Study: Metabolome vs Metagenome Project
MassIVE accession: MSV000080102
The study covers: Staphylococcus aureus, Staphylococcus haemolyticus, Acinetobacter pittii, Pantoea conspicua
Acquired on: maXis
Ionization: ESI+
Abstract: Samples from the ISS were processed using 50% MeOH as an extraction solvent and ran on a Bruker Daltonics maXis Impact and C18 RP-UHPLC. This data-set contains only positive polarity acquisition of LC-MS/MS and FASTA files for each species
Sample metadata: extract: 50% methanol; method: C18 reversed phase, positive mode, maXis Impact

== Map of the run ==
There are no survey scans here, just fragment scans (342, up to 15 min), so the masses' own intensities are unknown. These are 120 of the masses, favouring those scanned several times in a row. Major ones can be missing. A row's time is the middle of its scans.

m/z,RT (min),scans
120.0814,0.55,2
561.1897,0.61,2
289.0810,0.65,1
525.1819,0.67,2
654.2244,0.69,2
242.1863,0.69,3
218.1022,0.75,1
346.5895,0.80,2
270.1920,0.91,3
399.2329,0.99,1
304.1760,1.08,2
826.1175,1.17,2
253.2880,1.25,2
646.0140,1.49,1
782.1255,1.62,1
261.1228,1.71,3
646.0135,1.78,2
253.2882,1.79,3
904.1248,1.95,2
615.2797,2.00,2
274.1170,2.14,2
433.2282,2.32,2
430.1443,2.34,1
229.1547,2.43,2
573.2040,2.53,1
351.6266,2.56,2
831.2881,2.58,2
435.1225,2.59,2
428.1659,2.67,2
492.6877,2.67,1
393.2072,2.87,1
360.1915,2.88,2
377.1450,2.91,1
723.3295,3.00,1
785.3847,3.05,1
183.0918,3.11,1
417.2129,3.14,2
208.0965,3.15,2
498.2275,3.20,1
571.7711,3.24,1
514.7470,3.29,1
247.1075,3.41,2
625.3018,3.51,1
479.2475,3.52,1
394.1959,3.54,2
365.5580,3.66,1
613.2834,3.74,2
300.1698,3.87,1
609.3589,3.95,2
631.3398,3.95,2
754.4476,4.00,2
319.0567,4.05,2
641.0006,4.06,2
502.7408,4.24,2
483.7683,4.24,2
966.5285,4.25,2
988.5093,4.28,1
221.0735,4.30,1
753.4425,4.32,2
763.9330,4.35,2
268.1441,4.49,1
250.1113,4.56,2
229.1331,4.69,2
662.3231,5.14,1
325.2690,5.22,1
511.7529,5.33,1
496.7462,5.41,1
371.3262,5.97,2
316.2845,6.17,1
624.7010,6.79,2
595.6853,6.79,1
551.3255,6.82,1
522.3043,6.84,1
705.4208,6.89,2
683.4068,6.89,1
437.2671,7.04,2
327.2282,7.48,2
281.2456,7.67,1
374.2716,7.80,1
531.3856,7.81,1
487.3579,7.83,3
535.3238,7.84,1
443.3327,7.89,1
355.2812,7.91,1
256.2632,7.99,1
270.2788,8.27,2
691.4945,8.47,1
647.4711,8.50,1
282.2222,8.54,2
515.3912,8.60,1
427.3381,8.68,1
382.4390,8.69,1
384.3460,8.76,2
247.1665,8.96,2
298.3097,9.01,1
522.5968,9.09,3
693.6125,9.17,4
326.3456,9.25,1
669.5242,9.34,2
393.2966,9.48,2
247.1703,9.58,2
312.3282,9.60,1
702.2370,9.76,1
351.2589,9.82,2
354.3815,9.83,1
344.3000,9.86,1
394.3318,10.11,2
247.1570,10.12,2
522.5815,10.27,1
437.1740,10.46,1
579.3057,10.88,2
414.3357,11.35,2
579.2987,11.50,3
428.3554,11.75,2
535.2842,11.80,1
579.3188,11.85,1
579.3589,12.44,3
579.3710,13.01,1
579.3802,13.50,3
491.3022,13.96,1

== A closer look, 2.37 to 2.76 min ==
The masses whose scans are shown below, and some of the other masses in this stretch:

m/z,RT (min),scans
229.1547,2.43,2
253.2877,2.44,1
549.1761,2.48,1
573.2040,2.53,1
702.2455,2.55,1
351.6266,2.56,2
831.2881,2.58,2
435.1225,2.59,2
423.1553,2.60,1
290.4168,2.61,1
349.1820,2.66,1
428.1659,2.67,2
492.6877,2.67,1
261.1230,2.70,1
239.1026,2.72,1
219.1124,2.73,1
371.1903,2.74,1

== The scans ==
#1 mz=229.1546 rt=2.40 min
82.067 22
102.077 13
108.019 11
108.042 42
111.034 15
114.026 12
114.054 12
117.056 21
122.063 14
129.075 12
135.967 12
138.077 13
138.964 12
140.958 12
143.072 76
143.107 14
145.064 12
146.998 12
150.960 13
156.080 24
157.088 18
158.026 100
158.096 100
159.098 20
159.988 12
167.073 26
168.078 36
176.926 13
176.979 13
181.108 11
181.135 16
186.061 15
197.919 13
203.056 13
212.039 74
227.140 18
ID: Ion formula probably C11H21N2O3+. This scan alone may not settle the call. Some main peaks are unassigned, so the spectrum may be mixed.

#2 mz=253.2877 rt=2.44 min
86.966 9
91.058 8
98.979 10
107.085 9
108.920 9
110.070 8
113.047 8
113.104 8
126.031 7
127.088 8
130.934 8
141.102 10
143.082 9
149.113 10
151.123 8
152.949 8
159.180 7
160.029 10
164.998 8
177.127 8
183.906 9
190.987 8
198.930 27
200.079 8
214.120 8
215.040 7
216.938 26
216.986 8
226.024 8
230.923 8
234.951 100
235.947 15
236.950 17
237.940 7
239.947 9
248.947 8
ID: No confident match or formula.

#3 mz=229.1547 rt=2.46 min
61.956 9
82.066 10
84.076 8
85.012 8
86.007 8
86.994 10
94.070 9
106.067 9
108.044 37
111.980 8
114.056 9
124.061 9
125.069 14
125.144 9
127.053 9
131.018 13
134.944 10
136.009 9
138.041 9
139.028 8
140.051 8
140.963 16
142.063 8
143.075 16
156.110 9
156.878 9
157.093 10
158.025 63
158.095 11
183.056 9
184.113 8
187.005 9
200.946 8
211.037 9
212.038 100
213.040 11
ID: Ion formula probably C11H21N2O3+. This scan alone may not settle the call. Some main peaks are unassigned, so the spectrum may be mixed.

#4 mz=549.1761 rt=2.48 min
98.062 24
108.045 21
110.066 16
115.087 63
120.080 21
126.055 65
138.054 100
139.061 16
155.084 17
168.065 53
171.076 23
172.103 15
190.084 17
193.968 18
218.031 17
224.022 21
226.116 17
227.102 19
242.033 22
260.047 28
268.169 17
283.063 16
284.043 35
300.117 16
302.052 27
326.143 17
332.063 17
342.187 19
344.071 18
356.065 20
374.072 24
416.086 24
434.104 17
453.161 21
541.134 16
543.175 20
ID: By mass alone: 171.076 C7H11N2O3+, 120.080 C8H10N+, 115.087 C5H11N2O+, 108.045 C6H6NO+.

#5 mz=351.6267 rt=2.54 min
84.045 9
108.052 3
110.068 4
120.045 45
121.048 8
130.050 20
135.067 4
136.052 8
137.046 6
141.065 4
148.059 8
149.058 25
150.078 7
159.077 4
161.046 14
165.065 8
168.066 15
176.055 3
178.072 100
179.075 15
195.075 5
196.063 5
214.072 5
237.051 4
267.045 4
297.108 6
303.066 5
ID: By mass alone: 130.050 C5H8NO3+, 84.045 C4H6NO+.

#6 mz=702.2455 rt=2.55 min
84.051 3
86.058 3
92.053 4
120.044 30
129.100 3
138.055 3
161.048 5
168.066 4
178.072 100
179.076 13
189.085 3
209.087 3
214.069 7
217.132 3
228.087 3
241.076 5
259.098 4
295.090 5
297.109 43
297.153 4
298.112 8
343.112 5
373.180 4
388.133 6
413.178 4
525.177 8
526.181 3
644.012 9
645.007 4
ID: Ion formula probably C29H36N9O12+. Confidence 0.54.
Candidates for C29H35N9O12 [M+H]+, with the chance of each:
  Nc1nc2c(c(=O)[nH]1)N=C(CNc1ccc(C(=O)NC(CCC(=O)NC(CCC(=O)NC(CCC(=O)O)C(=O)O)C(=O)O)C(=O)O)cc1)CN2, p=32%
  not listed, p=68%
Annotated peaks:
  295.090 = C9H11N8O4+
  241.076 = C17H9N2+
  178.072 = C7H8N5O+
  120.044 = C7H6NO+

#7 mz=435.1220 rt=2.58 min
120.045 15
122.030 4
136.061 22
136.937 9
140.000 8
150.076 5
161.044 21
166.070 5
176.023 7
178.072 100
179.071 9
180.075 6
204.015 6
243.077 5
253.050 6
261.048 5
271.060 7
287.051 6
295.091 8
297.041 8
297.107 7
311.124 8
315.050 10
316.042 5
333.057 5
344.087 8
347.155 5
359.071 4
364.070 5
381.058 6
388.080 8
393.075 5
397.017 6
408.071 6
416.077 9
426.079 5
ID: Formula candidates: C20H23N2O7S+, score 0.29.

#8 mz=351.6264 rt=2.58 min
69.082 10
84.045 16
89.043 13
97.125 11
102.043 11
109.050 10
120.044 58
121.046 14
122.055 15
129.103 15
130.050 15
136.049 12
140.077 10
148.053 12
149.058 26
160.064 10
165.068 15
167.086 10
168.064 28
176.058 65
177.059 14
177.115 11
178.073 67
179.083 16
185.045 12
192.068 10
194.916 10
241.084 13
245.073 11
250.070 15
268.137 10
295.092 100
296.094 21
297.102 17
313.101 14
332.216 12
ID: By mass alone: 130.050 C5H8NO3+, 129.103 C6H13N2O+, 84.045 C4H6NO+.

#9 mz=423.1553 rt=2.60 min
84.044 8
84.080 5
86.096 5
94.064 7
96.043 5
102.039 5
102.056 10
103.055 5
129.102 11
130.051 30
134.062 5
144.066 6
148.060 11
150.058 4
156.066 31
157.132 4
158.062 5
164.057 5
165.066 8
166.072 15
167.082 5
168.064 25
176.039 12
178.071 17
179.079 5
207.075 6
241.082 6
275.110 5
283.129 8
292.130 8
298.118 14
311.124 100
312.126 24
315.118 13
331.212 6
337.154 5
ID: By mass alone: 156.066 C7H10NO3+, 144.066 C6H10NO3+, 103.055 C8H7+, 102.056 C4H8NO2+, 94.064 C6H8N+, 86.096 C5H12N+, 84.080 C5H10N+, 84.044 C4H6NO+.

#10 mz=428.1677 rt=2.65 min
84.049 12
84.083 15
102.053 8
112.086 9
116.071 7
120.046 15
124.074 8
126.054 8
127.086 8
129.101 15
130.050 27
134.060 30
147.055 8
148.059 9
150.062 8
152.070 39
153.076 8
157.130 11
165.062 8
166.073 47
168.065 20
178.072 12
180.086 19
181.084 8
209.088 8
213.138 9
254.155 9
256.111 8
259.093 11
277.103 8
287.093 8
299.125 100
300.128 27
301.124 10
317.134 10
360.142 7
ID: Ion formula probably C19H22N7O5+. Confidence 0.89.
Annotated peaks:
  360.142 = C15H18N7O4+ (loss of C4H4O)
  317.134 = C14H17N6O3+
  301.124 = C10H17N6O5+
  299.125 = C14H15N6O2+
  287.093 = C17H11N4O+
  277.103 = C11H13N6O3+
  259.093 = C11H11N6O2+
  213.138 = C14H17N2+
  209.088 = C5H13N4O5+
  180.086 = C6H14NO5+
  178.072 = C7H8N5O+
  168.065 = C8H10NO3+
  166.073 = C6H8N5O+
  152.070 = C8H10NO2+
  147.055 = C8H7N2O+
  134.060 = C8H8NO+
  130.050 = C5H8NO3+
  129.101 = C6H13N2O+
  127.086 = C6H11N2O+
  126.054 = C6H8NO2+
  116.071 = C5H10NO2+
  112.086 = C5H10N3+

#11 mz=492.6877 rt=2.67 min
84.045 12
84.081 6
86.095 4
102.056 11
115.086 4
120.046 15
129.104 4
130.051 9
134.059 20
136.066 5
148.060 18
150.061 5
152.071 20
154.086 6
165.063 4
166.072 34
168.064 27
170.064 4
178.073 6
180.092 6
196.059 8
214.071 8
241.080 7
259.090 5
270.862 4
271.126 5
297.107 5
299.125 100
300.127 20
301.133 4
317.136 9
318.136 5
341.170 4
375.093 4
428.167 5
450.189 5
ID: By mass alone: 152.071 C8H10NO2+, 130.051 C5H8NO3+, 84.081 C5H10N+, 84.045 C4H6NO+.

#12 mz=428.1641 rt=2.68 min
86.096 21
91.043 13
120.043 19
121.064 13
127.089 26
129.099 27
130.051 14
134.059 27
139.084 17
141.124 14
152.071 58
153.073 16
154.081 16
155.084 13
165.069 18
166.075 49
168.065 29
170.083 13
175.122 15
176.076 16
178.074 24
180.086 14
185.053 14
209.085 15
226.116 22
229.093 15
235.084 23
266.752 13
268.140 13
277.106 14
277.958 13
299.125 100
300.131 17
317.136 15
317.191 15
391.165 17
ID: By mass alone: 152.071 C8H10NO2+, 130.051 C5H8NO3+, 86.096 C5H12N+.

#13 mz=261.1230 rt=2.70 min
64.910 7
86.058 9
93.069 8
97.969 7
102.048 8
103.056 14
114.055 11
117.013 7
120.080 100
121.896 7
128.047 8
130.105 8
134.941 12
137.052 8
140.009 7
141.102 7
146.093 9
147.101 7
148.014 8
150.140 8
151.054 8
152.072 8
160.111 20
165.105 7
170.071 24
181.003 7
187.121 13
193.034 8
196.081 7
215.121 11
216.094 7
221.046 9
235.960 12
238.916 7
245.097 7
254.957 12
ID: Ion formula probably C14H17N2O3+. Confidence 0.84.
Annotated peaks:
  160.111 = C11H14N+
  151.054 = C12H7+
  141.102 = C7H13N2O+
  120.080 = C8H10N+
  114.055 = C5H8NO2+
  93.069 = C7H9+

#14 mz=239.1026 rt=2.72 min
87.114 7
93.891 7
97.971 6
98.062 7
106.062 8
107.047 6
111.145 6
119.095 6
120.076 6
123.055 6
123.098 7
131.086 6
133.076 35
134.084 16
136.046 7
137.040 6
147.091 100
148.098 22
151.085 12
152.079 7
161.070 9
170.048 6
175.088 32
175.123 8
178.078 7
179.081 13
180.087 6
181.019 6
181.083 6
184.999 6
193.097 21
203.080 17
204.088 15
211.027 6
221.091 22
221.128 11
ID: Likely formula C11H14N2O4 ([M+H]+, ion C11H15N2O4+). Confidence 0.82.
Candidates for C11H14N2O4 [M+H]+, with the chance of each:
  O=C(O)CCCc1cnc(CCC(=O)O)cn1 (in silico), p=11%
  3-[5-(2-carboxyethyl)-6-methylpyrazin-2-yl]propanoic acid, Cc1nc(CCC(=O)O)cnc1CCC(=O)O, p=3%
  not listed, p=86%
Annotated peaks:
  221.091 = C11H13N2O3+ (loss of H2O)
  193.097 = C10H13N2O2+ (loss of CH2O2)
  179.081 = C9H11N2O2+ (loss of C2H4O2)
  161.070 = C9H9N2O+ (loss of C2H6O3)
  147.091 = C9H11N2+ (loss of C2H4O4)
  134.084 = C8H10N2+•
  133.076 = C8H9N2+
  131.086 = C10H11+
  123.055 = C6H7N2O+

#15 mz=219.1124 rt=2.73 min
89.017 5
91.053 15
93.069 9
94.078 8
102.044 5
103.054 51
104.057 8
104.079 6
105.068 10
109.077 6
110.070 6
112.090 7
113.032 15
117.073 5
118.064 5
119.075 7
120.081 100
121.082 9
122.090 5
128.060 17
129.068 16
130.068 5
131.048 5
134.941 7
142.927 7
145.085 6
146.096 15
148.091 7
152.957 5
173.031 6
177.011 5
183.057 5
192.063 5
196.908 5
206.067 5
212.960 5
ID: Likely formula C12H14N2O2 ([M+H]+, ion C12H15N2O2+). Confidence 0.85. Likely class: Carboxylic acids and derivatives.
Annotated peaks:
  146.096 = C10H12N+ (loss of C2H3NO2)
  131.048 = C9H7O+ (loss of C3H8N2O)
  120.081 = C8H10N+ (loss of C4H5NO2)
  118.064 = C8H8N+
  103.054 = C8H7+

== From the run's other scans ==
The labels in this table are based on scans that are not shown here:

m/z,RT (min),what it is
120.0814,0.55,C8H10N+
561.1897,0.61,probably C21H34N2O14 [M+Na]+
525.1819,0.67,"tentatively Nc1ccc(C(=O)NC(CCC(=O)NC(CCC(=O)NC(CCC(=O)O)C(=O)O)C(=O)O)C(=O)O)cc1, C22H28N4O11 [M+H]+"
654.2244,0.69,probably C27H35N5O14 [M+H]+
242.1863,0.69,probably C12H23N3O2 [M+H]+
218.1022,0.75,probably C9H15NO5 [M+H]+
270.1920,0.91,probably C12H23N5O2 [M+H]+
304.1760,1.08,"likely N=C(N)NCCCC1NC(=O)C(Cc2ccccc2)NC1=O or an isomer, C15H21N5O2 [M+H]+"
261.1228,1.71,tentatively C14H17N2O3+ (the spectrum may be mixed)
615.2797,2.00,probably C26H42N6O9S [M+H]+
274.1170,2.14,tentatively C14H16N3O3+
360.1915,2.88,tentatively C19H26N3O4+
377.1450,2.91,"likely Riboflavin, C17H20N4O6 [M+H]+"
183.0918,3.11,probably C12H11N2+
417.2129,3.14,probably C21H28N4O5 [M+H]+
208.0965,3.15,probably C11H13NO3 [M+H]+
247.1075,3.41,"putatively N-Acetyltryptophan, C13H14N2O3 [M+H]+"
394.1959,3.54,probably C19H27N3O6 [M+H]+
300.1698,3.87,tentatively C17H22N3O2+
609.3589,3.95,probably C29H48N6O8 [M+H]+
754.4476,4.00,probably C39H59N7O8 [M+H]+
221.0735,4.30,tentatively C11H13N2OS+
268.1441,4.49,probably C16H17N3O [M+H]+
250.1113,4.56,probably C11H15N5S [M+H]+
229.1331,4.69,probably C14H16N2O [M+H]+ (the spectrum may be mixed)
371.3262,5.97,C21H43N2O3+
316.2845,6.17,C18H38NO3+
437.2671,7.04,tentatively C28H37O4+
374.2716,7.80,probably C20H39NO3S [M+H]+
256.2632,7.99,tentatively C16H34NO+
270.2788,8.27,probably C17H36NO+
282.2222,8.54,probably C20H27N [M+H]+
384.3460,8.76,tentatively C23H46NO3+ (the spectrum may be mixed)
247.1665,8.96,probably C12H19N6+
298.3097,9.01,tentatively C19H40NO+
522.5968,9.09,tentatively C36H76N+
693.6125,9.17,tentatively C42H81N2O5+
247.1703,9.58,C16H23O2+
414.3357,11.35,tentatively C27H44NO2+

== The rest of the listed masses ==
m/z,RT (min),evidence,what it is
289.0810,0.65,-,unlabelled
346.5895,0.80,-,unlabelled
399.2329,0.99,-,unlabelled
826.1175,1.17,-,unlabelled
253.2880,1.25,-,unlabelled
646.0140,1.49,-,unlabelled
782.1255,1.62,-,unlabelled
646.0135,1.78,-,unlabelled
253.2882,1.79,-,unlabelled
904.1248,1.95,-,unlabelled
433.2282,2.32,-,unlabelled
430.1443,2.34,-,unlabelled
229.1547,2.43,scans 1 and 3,tentatively C11H21N2O3+ (the spectrum may be mixed)
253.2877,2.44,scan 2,unlabelled
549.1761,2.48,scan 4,unlabelled
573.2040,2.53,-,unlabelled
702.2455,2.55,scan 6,tentatively C29H36N9O12+
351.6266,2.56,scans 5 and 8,unlabelled
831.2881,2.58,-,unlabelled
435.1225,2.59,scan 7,unlabelled
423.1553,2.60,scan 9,unlabelled
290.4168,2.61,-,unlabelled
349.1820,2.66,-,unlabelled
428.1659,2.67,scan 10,tentatively C19H22N7O5+
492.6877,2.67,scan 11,unlabelled
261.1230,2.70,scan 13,tentatively C14H17N2O3+
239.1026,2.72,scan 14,probably C11H14N2O4 [M+H]+
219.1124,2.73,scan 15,probably C12H14N2O2 [M+H]+
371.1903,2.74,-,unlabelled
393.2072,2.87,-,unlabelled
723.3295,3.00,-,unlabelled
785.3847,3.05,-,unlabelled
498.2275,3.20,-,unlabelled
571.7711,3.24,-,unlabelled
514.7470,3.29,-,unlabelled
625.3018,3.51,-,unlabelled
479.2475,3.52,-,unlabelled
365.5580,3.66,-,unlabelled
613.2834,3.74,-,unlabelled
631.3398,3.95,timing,probably [M+Na]+ of the molecule that gives 609.3589 (C29H48N6O8)
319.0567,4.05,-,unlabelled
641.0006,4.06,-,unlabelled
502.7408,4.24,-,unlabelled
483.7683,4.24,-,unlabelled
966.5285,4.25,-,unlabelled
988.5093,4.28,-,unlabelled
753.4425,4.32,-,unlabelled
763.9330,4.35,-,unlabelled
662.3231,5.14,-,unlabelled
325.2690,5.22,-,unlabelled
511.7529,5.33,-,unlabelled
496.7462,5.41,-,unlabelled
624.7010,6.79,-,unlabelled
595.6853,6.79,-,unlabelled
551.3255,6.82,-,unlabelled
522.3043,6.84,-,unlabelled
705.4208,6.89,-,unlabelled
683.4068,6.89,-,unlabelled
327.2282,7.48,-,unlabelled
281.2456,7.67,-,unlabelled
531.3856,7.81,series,"likely a PEG-type polymer or detergent, in a series with steps of C2H4O"
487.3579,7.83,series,"likely a PEG-type polymer or detergent, in a series with steps of C2H4O"
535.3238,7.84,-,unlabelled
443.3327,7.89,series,"likely a PEG-type polymer or detergent, in a series with steps of C2H4O"
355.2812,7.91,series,"likely a PEG-type polymer or detergent, in a series with steps of C2H4O"
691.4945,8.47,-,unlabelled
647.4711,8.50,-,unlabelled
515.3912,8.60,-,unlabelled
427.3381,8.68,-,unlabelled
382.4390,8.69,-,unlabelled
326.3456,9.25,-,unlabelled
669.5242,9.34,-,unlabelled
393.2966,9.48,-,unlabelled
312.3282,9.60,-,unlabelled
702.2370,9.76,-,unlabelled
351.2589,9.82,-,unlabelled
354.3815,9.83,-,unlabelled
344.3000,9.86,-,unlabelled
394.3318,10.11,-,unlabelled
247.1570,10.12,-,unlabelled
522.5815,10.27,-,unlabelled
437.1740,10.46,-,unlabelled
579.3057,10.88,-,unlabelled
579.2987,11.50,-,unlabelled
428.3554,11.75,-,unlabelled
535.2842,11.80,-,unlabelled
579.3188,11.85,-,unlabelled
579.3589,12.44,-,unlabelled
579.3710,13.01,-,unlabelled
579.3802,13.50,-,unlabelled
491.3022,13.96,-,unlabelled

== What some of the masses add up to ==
- At 3.95 min, 2 masses probably come from one molecule, C29H48N6O8: 609.3589 [M+H]+ and 631.3398 [M+Na]+.